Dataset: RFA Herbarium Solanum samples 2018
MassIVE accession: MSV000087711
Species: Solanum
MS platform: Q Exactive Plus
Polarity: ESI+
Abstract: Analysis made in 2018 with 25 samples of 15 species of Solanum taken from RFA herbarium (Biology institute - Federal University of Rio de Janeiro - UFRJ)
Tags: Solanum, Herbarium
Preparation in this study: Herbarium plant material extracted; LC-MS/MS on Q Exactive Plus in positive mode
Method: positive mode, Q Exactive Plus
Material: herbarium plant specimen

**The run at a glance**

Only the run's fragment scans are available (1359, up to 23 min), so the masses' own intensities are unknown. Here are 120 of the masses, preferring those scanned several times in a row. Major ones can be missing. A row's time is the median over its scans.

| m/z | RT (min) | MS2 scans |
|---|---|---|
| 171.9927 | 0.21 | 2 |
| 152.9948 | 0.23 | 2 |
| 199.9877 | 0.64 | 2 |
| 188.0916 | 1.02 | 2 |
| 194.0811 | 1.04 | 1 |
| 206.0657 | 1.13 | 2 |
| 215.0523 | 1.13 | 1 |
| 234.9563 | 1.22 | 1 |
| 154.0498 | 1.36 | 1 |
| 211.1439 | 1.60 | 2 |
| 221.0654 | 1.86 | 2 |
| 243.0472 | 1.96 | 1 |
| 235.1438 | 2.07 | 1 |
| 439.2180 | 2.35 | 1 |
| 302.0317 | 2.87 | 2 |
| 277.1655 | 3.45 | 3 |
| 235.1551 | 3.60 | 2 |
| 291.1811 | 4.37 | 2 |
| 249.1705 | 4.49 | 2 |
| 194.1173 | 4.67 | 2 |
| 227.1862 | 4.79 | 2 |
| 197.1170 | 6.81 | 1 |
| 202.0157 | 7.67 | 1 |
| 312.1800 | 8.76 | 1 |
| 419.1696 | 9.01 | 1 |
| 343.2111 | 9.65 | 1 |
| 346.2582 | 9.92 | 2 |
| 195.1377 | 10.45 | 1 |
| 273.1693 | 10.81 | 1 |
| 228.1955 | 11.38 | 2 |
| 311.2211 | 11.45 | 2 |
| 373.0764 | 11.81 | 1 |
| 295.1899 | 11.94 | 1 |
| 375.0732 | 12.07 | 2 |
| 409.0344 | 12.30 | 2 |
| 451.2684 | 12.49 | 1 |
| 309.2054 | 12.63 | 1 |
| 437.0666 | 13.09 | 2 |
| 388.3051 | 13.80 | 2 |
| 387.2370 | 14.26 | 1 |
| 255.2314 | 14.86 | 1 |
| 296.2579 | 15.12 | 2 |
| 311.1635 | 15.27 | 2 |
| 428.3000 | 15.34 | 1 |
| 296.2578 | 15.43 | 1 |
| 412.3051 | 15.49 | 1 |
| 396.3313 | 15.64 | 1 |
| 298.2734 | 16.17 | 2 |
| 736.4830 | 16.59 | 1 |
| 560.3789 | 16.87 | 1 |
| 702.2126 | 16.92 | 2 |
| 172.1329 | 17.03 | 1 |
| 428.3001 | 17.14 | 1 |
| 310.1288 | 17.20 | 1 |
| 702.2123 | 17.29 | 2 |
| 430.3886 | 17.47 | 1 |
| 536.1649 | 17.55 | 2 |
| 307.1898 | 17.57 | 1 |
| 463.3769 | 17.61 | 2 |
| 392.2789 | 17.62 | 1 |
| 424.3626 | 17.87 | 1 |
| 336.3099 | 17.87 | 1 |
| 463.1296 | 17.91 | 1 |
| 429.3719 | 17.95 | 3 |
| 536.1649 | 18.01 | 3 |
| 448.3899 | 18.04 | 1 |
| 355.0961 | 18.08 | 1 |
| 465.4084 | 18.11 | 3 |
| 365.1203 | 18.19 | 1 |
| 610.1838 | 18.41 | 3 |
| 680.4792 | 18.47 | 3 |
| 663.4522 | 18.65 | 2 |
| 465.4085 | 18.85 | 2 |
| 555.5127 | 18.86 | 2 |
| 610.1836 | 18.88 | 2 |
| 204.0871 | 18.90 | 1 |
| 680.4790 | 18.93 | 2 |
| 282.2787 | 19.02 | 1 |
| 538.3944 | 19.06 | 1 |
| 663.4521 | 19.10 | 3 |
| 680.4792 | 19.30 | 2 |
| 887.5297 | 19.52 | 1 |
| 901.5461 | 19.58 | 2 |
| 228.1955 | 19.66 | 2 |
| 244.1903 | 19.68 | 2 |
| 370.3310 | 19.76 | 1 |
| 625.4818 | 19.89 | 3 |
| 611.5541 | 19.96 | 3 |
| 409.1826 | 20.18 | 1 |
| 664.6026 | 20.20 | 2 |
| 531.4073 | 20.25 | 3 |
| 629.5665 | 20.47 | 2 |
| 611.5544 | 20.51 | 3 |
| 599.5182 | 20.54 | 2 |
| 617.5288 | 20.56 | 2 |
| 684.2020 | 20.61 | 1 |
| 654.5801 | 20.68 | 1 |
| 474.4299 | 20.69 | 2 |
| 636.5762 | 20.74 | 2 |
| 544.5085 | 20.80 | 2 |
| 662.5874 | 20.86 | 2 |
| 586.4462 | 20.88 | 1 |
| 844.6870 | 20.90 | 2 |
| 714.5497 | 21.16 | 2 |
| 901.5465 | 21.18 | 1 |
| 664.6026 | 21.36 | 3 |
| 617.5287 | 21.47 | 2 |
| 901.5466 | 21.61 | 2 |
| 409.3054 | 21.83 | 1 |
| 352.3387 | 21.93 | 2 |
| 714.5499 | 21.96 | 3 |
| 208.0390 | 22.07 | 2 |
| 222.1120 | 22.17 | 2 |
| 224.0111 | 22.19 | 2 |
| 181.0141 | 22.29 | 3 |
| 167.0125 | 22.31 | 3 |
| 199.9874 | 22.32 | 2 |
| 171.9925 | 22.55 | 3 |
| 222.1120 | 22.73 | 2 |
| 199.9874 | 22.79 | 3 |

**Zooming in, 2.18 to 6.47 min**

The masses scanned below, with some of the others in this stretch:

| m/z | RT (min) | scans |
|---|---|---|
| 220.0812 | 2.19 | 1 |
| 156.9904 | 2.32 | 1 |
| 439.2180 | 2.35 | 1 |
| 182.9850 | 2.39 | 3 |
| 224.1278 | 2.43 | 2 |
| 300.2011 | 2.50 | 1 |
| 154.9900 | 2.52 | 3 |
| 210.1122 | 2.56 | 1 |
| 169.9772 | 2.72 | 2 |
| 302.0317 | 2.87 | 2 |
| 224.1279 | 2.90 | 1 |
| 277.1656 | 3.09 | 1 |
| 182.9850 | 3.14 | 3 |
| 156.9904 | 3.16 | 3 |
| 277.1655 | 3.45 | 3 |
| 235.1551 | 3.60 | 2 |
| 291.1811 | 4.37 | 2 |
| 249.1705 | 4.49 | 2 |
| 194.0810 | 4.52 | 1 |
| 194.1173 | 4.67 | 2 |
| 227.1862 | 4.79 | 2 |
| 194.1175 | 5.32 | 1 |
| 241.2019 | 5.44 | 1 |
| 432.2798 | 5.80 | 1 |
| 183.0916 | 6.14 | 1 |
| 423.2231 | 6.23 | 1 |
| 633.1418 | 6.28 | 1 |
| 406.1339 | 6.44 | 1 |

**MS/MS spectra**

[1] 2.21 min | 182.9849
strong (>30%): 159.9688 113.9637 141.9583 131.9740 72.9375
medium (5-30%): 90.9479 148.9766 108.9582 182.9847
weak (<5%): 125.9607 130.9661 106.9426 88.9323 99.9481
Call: Likely inorganic or metal-containing ion. (p = 0.80)

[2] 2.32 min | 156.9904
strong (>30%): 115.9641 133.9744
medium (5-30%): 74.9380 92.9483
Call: Likely inorganic or metal-containing ion. (p = 0.80)

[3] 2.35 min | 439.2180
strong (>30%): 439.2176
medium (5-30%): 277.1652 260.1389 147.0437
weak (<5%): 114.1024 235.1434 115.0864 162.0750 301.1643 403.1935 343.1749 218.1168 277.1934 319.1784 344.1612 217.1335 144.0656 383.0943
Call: Ion C20H31N4O7+, likely [M+H]+ of C20H30N4O7; structure open. (p = 0.96). Class: Cinnamic acids and derivatives.
Peak formulas, by exact mass: 439.2176 = precursor; 343.1749 = C17H27O7+ loss of C3H4N4; 301.1643 = C15H25O6+; 277.1652 = C14H21N4O2+; 260.1389 = C14H18N3O2+; 235.1434 = C13H19N2O2+; 218.1168 = C13H16NO2+; 217.1335 = C13H17N2O+; 147.0437 = C9H7O2+; 144.0656 = C6H10NO3+; 115.0864 = C5H11N2O+; 114.1024 = C5H12N3+
Chance of each structure for C20H30N4O7 [M+H]+: 0.15 N=C(NCCCCNC(=O)C=Cc1ccc(O)cc1)NC1OC(CO)C(O)C(O)C1O (in silico); 0.85 none of these

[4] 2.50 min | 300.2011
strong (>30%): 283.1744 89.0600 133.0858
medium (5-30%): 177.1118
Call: Hexaethylene glycol, OCCOCCOCCOCCOCCOCCO; C12H26O7, [M+NH4]+. No standard was run. (p = 0.94). Class: Organooxygen compounds.
Peak formulas, by exact mass: 283.1744 = C12H27O7+ loss of NH3; 133.0858 = C6H13O3+; 89.0600 = C4H9O2+
Chance of each structure for C12H26O7 [M+NH4]+: 0.94 Hexaethylene glycol, OCCOCCOCCOCCOCCOCCO; 0.06 none of these

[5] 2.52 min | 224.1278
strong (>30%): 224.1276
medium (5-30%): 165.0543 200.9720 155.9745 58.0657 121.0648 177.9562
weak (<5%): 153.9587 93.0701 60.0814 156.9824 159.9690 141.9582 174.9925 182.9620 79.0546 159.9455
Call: Ion formula probably C12H18NO3+. (p = 0.66).
Peak formulas, by exact mass: 224.1276 = precursor; 165.0543 = C9H9O3+ loss of C3H9N; 121.0648 = C8H9O+; 93.0701 = C7H9+; 79.0546 = C6H7+; 60.0814 = C3H10N+; 58.0657 = C3H8N+

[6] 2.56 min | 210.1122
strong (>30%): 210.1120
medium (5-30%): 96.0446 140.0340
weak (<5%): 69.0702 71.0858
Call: Ion C11H16NO3+, likely [M+H]+ of C11H15NO3; structure open. (p = 0.90).
Peak formulas, by exact mass: 210.1120 = precursor; 140.0340 = C6H6NO3+ loss of C5H10; 96.0446 = C5H6NO+; 71.0858 = C5H11+; 69.0702 = C5H9+

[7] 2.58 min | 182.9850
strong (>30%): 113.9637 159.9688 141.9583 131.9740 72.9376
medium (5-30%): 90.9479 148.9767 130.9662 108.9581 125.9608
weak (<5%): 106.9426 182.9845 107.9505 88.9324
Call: Likely inorganic or metal-containing ion. (p = 0.80)

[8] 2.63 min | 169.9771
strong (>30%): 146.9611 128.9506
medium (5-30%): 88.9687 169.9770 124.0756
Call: Likely inorganic or metal-containing ion. (p = 0.80)

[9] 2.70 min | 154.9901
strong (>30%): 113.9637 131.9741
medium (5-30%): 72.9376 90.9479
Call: Likely inorganic or metal-containing ion. (p = 0.80)

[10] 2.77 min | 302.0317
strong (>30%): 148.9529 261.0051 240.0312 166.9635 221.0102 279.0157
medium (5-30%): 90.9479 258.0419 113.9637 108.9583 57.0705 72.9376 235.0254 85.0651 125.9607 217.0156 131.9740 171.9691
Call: Probably not a sample metabolite as such: iron adduct ion, FeC10H16NO6+. (p = 0.88)

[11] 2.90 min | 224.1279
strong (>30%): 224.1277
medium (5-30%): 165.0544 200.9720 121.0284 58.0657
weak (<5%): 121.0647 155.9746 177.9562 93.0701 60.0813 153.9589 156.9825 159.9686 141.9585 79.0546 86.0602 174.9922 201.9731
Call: Ion formula probably C12H18NO3+. (p = 0.66).
Peak formulas, by exact mass: 224.1277 = precursor; 165.0544 = C9H9O3+ loss of C3H9N; 121.0647 = C8H9O+; 121.0284 = C7H5O2+; 93.0701 = C7H9+; 86.0602 = C4H8NO+; 79.0546 = C6H7+; 60.0813 = C3H10N+; 58.0657 = C3H8N+

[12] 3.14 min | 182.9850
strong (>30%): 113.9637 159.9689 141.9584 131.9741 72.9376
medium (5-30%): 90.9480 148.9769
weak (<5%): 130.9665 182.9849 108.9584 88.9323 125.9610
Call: Likely inorganic or metal-containing ion. (p = 0.80)

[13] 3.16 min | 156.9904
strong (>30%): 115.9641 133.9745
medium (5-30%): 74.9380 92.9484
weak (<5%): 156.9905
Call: Likely inorganic or metal-containing ion. (p = 0.80)

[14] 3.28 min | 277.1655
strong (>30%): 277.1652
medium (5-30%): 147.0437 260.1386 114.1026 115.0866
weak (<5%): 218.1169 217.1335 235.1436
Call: [M+H]+ of C14H20N4O2. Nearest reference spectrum Coumaroyl agmatine, N(CCCCNC(=O)C=Cc1ccc(O)cc1)=C(N)N; the fit is partial, so an isomer is as likely. Belongs to Phenylpropanoids and polyketides > Cinnamic acids and derivatives.
Peak formulas, by exact mass: 277.1652 = precursor; 260.1386 = C14H18N3O2+ loss of NH3; 235.1436 = C13H19N2O2+ loss of CH2N2; 218.1169 = C13H16NO2+ loss of CH5N3; 217.1335 = C13H17N2O+ loss of CH4N2O; 147.0437 = C9H7O2+; 115.0866 = C5H11N2O+; 114.1026 = C5H12N3+

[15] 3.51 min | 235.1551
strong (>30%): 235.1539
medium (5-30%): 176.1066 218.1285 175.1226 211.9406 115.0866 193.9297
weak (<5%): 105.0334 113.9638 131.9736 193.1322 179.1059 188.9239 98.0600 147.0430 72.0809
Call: Likely benzoylagmatine, N=C(N)NCCCCNC(=O)c1ccccc1 (C12H18N4O, [M+H]+). (p = 0.71). Class: Benzene and substituted derivatives.
Peak formulas, by exact mass: 235.1539 = precursor; 218.1285 = C12H16N3O+ loss of NH3; 176.1066 = C11H14NO+ loss of CH5N3; 175.1226 = C11H15N2+ loss of CH4N2O; 115.0866 = C5H11N2O+; 105.0334 = C7H5O+ benzoyl; 98.0600 = C5H8NO+; 72.0809 = C4H10N+
Chance of each structure for C12H18N4O [M+H]+: 0.71 benzoylagmatine, N=C(N)NCCCCNC(=O)c1ccccc1; 0.29 none of these

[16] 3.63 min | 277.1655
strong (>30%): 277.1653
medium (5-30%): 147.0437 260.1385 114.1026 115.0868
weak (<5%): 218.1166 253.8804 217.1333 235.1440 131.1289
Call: Level 3: C14H20N4O2 | [M+H]+ | Coumaroyl agmatine or isomer | NC(N)=NCCCCNC(=O)C=Cc1ccc(O)cc1. Compound class: Cinnamic acids and derivatives.
Peak formulas, by exact mass: 277.1653 = precursor; 260.1385 = C14H18N3O2+ loss of NH3; 235.1440 = C13H19N2O2+ loss of CH2N2; 218.1166 = C13H16NO2+ loss of CH5N3; 217.1333 = C13H17N2O+ loss of CH4N2O; 147.0437 = C9H7O2+; 131.1289 = C5H15N4+; 115.0868 = C5H11N2O+; 114.1026 = C5H12N3+

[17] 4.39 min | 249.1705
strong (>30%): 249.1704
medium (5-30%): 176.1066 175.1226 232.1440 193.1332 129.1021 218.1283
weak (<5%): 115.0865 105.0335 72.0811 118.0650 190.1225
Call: Ion C13H21N4O+, likely [M+H]+ of C13H20N4O; structure open. (p = 0.94). Class: Benzene and substituted derivatives.
Peak formulas, by exact mass: 249.1704 = precursor; 232.1440 = C13H18N3O+ loss of NH3; 218.1283 = C12H16N3O+ loss of CH5N; 193.1332 = C11H17N2O+ loss of C2H4N2; 190.1225 = C12H16NO+ loss of CH5N3; 176.1066 = C11H14NO+ loss of C2H7N3; 175.1226 = C11H15N2+ loss of C2H6N2O; 129.1021 = C6H13N2O+; 118.0650 = C8H8N+; 115.0865 = C5H11N2O+; 105.0335 = C7H5O+; 72.0811 = C4H10N+

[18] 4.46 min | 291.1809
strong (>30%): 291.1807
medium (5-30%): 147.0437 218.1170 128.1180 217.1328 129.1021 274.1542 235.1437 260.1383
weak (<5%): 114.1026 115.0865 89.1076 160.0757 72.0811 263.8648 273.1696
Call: Ion C15H23N4O2+, likely [M+H]+ of C15H22N4O2; structure open. (p = 0.96). Class: Cinnamic acids and derivatives.
Peak formulas, by exact mass: 291.1807 = precursor; 274.1542 = C15H20N3O2+ loss of NH3; 260.1383 = C14H18N3O2+ loss of CH5N; 235.1437 = C13H19N2O2+ loss of C2H4N2; 218.1170 = C13H16NO2+ loss of C2H7N3; 217.1328 = C13H17N2O+ loss of C2H6N2O; 160.0757 = C10H10NO+; 147.0437 = C9H7O2+; 129.1021 = C6H13N2O+; 128.1180 = C6H14N3+; 115.0865 = C5H11N2O+; 114.1026 = C5H12N3+; 89.1076 = C4H13N2+; 72.0811 = C4H10N+
Chance of each structure for C15H22N4O2 [M+H]+: 0.16 CNC(=N)NCCCCNC(=O)C=Cc1ccc(O)cc1 (in silico); 0.03 N=C(N)NCCCCCNC(=O)C=Cc1ccc(O)cc1 (in silico); 0.81 none of these

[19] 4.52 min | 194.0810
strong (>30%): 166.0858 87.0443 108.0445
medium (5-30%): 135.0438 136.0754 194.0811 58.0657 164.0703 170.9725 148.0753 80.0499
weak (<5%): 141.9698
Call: Composition C10H12NO3+; not identified further. (p = 0.99).
Peak formulas, by exact mass: 194.0811 = precursor; 166.0858 = C9H12NO2+ loss of CO; 164.0703 = C9H10NO2+ loss of CH2O; 148.0753 = C9H10NO+ loss of CH2O2; 136.0754 = C8H10NO+ loss of C2H2O2; 135.0438 = C8H7O2+ loss of C2H5NO; 108.0445 = C6H6NO+ loss of C4H6O2; 87.0443 = C4H7O2+; 80.0499 = C5H6N+; 58.0657 = C3H8N+
Chance of each structure: 0.49 4-[2-formyl-5-(hydroxymethyl)pyrrol-1-yl]butanoic acid, O=Cc1ccc(CO)n1CCCC(=O)O as [M+H-H2O]+; 0.09 CCC1C(=O)OCc2ccc(C=O)n21 as [M+H]+; 0.42 none of these

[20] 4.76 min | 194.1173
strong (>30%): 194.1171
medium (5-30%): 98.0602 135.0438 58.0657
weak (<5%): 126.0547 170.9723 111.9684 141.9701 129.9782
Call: Composition C11H16NO2+; not identified further. (p = 0.98).
Peak formulas, by exact mass: 194.1171 = precursor; 135.0438 = C8H7O2+ loss of C3H9N; 126.0547 = C6H8NO2+ loss of C5H8; 98.0602 = C5H8NO+ loss of C6H8O; 58.0657 = C3H8N+

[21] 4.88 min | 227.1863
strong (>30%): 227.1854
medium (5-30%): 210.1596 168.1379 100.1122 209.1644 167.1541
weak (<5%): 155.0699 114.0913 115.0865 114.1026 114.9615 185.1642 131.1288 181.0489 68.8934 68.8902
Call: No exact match. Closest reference: a known compound, CCCC(=O)NCCCCN=C(N)N ([M+H]+ 201.1710), shifted by +26.0157 (+C2H2). So [M+H]+ of C11H22N4O. Treat the relationship as a lead only.
Peak formulas, by exact mass: 227.1854 = precursor; 210.1596 = C11H20N3O+ loss of NH3; 185.1642 = C10H21N2O+ loss of CH2N2; 168.1379 = C10H18NO+ loss of CH5N3; 167.1541 = C10H19N2+ loss of CH4N2O; 115.0865 = C5H11N2O+; 114.1026 = C5H12N3+

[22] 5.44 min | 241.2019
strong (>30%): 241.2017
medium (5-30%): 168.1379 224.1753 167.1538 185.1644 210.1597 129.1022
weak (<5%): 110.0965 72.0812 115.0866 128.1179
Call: Ion C12H25N4O+, likely [M+H]+ of C12H24N4O; structure open. (p = 0.74).
Peak formulas, by exact mass: 241.2017 = precursor; 224.1753 = C12H22N3O+ loss of NH3; 210.1597 = C11H20N3O+ loss of CH5N; 185.1644 = C10H21N2O+ loss of C2H4N2; 168.1379 = C10H18NO+ loss of C2H7N3; 167.1538 = C10H19N2+ loss of C2H6N2O; 129.1022 = C6H13N2O+; 128.1179 = C6H14N3+; 115.0866 = C5H11N2O+; 110.0965 = C7H12N+; 72.0812 = C4H10N+

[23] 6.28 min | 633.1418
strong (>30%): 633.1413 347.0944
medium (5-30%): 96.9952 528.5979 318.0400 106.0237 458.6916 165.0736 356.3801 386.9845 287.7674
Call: Composition C27H30NaO16+; not identified further. (p = 0.93).
Peak formulas, by exact mass: 633.1413 = precursor; 347.0944 = C12H20NaO10+

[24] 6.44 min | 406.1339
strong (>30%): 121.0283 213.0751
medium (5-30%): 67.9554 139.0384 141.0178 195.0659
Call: Ion C16H24NO11+, likely [M+NH4]+ of C16H20O11; structure open. (p = 1.00). Class: Organooxygen compounds.
Peak formulas, by exact mass: 213.0751 = C10H13O5+; 195.0659 = C10H11O4+; 141.0178 = C6H5O4+; 139.0384 = C7H7O3+; 121.0283 = C7H5O2+

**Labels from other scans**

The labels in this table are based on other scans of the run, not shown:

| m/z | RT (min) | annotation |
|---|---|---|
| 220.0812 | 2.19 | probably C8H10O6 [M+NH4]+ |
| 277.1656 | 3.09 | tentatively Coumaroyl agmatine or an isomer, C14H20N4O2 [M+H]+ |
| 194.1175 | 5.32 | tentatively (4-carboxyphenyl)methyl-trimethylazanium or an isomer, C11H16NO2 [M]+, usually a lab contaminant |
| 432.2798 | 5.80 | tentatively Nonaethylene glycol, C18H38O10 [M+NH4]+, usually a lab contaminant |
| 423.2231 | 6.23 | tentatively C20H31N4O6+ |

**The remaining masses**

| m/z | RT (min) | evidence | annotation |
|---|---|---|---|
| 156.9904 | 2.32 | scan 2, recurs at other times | probably an inorganic or metal-containing ion (perhaps background, or a peak's tail) |
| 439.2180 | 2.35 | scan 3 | probably C20H30N4O7 [M+H]+ |
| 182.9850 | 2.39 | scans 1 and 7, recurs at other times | probably an inorganic or metal-containing ion (perhaps background, or a peak's tail) |
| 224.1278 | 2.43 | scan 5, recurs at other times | tentatively C12H18NO3+ (perhaps background, or a peak's tail) |
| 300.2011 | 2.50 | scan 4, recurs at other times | Hexaethylene glycol, C12H26O7 [M+NH4]+, usually a lab contaminant (perhaps background, or a peak's tail) |
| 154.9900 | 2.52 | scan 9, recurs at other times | probably an inorganic or metal-containing ion (perhaps background, or a peak's tail) |
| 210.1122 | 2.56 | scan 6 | probably C11H15NO3 [M+H]+ |
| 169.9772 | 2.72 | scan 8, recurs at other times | probably an inorganic or metal-containing ion (perhaps background, or a peak's tail) |
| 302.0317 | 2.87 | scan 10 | probably an iron adduct ion |
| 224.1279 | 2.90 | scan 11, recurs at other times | tentatively C12H18NO3+ (perhaps background, or a peak's tail) |
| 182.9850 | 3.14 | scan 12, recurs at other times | probably an inorganic or metal-containing ion (perhaps background, or a peak's tail) |
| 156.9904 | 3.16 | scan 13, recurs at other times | probably an inorganic or metal-containing ion (perhaps background, or a peak's tail) |
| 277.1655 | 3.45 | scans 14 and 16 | tentatively Coumaroyl agmatine or an isomer, C14H20N4O2 [M+H]+ |
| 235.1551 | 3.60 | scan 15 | likely benzoylagmatine, C12H18N4O [M+H]+ |
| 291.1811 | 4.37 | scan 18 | probably C15H22N4O2 [M+H]+ |
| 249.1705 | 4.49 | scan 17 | probably C13H20N4O [M+H]+ |
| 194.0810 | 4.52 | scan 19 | C10H12NO3+ |
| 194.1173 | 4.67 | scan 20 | C11H16NO2+ |
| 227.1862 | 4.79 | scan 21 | probably C11H22N4O [M+H]+ |
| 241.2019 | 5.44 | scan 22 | probably C12H24N4O [M+H]+ |
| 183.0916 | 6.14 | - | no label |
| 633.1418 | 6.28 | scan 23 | C27H30NaO16+ |
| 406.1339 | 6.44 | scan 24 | probably C16H20O11 [M+NH4]+ |